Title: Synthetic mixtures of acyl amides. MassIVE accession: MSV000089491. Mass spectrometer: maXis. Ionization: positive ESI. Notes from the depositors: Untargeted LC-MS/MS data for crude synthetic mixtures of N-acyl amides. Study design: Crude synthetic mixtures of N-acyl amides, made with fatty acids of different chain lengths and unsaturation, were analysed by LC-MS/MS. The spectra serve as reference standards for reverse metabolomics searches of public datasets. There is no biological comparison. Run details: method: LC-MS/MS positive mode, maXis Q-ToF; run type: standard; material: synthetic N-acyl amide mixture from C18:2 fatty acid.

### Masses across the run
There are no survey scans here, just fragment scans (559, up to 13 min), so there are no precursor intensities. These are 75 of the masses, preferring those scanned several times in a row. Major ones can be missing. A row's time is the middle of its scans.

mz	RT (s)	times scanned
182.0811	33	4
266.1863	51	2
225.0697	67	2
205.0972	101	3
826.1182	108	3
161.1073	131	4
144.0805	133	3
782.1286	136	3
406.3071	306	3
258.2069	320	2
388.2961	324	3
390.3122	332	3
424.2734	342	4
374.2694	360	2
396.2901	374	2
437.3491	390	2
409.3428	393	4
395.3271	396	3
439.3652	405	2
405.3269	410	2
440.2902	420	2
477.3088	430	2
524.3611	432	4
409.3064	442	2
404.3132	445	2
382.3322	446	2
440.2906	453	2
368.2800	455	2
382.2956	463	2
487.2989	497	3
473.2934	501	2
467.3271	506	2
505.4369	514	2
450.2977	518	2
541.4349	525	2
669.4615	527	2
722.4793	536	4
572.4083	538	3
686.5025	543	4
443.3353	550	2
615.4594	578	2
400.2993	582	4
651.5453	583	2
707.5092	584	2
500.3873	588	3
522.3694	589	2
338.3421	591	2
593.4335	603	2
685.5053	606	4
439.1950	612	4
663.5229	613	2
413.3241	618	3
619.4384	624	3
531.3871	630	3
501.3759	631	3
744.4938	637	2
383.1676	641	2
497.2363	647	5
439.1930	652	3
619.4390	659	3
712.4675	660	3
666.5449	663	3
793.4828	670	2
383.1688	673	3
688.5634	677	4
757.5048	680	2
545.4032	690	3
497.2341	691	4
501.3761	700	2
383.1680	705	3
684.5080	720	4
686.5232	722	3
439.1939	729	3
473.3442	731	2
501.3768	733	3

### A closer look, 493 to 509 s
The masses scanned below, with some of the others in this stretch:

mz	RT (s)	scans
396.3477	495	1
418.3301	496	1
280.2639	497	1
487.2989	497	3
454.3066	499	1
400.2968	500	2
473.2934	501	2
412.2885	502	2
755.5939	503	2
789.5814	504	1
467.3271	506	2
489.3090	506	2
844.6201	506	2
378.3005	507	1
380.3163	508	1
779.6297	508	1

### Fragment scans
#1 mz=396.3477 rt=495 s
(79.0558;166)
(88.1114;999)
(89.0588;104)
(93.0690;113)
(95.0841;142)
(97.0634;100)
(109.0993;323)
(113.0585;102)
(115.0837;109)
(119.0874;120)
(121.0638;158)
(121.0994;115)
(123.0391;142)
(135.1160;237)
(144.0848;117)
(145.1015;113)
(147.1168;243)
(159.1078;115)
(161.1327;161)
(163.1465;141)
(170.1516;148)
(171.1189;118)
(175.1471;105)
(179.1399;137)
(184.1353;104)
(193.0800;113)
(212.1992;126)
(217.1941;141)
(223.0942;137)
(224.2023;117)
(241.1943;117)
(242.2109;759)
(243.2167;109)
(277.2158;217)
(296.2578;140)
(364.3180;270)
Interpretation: Peaks explained: 242.2109 C14H28NO2+, 88.1114 C5H14N+. The ion is C24H46NO3+.

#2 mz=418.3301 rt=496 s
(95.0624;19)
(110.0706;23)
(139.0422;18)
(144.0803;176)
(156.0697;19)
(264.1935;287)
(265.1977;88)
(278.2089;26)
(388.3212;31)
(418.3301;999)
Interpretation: By mass alone: 144.0803 C10H10N+, 110.0706 C5H8N3+.

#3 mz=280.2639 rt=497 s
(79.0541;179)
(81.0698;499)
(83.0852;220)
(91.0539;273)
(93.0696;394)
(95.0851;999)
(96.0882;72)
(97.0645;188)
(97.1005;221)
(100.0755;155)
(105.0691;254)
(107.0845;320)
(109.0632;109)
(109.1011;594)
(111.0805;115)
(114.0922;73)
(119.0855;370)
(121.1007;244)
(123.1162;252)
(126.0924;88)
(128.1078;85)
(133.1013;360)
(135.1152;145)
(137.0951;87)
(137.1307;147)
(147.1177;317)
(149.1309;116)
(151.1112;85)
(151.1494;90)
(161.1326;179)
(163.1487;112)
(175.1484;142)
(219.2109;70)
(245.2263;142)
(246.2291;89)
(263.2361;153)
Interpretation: Precursor loses NH3 to 263.2361, H2O + NH3 to 245.2263. Tentatively the lipid FA 18:2 amide (C18H33NO, [M+H]+). (p = 0.64)

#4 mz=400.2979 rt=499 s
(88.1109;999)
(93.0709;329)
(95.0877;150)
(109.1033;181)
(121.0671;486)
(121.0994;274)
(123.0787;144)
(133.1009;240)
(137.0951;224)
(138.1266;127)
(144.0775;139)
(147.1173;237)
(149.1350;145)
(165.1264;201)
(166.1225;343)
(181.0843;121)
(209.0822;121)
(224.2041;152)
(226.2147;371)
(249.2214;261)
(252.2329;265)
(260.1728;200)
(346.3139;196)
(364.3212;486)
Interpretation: Precursor loses HCl to 364.3212. By mass alone: 166.1225 C10H16NO+, 147.1173 C11H15+, 133.1009 C10H13+.

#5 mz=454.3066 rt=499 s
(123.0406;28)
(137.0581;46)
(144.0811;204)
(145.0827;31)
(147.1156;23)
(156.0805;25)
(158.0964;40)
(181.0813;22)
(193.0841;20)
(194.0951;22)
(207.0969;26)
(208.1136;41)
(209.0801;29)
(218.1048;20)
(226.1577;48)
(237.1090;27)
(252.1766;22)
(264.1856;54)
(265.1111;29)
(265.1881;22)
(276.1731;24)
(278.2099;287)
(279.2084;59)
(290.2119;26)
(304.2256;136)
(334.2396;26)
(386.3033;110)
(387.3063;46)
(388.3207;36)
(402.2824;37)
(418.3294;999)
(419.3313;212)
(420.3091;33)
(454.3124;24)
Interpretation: Precursor loses HCl to 418.3294. By mass alone: 144.0811 C10H10N+.

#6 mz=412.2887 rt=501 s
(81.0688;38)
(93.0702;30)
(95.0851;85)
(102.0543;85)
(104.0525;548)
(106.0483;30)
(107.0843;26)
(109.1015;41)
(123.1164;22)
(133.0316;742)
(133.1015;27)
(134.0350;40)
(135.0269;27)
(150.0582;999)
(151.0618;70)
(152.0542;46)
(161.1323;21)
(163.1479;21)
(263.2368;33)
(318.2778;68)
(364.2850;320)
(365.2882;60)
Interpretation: Precursor loses CH4S to 364.2850. Fragments: 150.0582 C5H12NO2S+, 133.0316 C5H9O2S+. Tentatively the lipid FA 18:2 amide of methionine (C23H41NO3S, [M+H]+). (p = 0.60)

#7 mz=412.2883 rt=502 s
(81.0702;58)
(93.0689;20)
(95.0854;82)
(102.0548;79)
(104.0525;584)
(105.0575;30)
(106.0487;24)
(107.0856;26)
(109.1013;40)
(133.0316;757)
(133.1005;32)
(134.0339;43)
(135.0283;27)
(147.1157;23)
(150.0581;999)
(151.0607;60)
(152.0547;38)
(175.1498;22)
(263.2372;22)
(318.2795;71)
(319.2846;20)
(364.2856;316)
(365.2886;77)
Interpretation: Tentatively the lipid FA 18:2 amide of methionine (C23H41NO3S, [M+H]+). (p = 0.60)

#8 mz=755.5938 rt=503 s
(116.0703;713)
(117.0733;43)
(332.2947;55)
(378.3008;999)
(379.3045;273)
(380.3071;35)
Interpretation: The ion is C46H79N2O6+. (p = 0.98) Likely class: Carboxylic acids and derivatives.

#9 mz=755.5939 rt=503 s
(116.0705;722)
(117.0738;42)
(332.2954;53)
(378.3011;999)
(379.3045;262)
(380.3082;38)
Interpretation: The ion is C46H79N2O6+. (p = 0.98) Likely class: Carboxylic acids and derivatives.

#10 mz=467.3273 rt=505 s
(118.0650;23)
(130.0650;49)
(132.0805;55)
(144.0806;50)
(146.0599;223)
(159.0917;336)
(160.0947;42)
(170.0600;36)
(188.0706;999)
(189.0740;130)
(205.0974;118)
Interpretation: Diagnostic: 159.0917 tryptophan immonium. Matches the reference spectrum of FA 18:2 amide of tryptophan: C29H42N2O3, ion [M+H]+. Compound class: N-acyl amide.

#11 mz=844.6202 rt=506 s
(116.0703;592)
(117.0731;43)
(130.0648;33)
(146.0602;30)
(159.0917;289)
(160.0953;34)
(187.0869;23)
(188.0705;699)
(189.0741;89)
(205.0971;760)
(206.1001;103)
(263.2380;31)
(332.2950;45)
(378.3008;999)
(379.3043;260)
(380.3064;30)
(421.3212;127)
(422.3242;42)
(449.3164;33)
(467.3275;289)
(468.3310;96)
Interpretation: Tentative composition C52H82N3O6+. This ion alone may not settle the call. (p = 0.70)

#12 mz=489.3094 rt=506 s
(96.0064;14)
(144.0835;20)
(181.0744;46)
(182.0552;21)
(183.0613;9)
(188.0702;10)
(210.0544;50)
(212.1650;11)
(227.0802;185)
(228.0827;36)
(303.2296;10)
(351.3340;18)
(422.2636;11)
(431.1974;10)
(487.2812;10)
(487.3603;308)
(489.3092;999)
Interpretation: Elutes with scan 10, and the two masses fit one molecule, C29H42N2O3, as [M+H]+ there and [M+Na]+ here. So this ion is probably C29H42N2NaO3+.

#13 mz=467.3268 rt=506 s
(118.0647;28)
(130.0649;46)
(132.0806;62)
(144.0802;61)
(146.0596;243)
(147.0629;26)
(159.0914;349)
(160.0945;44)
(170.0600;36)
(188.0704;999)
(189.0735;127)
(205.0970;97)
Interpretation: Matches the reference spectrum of FA 18:2 amide of tryptophan: C29H42N2O3, ion [M+H]+. The chain is known only by its carbons and double bonds.

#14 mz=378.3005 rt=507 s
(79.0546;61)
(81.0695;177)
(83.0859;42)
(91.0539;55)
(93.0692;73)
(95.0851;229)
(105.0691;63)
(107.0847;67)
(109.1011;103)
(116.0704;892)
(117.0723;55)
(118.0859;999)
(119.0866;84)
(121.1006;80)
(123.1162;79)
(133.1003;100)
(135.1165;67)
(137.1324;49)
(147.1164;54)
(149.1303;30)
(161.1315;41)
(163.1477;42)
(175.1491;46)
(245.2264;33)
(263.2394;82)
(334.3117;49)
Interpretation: The ion is C23H40NO3+. (p = 1.00)

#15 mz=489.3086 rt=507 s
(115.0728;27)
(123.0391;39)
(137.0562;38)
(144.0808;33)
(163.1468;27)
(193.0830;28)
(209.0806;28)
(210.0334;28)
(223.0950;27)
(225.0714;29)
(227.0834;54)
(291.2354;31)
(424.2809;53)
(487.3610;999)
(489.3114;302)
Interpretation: Comes out with scan 10, and the two masses fit one molecule, C29H42N2O3, as [M+H]+ there and [M+Na]+ here. So this ion is probably C29H42N2NaO3+.

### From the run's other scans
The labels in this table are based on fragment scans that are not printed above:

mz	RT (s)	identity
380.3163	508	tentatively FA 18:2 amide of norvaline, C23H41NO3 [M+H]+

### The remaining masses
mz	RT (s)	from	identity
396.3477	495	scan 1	probably C24H46NO3+
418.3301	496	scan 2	not assigned
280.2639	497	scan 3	tentatively FA 18:2 amide, C18H33NO [M+H]+
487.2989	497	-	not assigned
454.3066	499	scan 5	not assigned
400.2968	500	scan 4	not assigned
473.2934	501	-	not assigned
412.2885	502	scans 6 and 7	tentatively FA 18:2 amide of methionine, C23H41NO3S [M+H]+
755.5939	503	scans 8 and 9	C46H79N2O6+
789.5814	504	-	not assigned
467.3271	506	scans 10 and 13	putatively FA 18:2 amide of tryptophan, C29H42N2O3 [M+H]+
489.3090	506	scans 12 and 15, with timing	probably [M+Na]+ of the molecule that gives 467.3271 (putatively FA 18:2 amide of tryptophan)
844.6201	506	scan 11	tentatively C52H82N3O6+
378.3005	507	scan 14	C23H40NO3+
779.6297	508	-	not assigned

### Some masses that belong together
- At 506 s, 2 masses probably come from one molecule, putatively FA 18:2 amide of tryptophan (C29H42N2O3): 467.3271 [M+H]+ and 489.3090 [M+Na]+.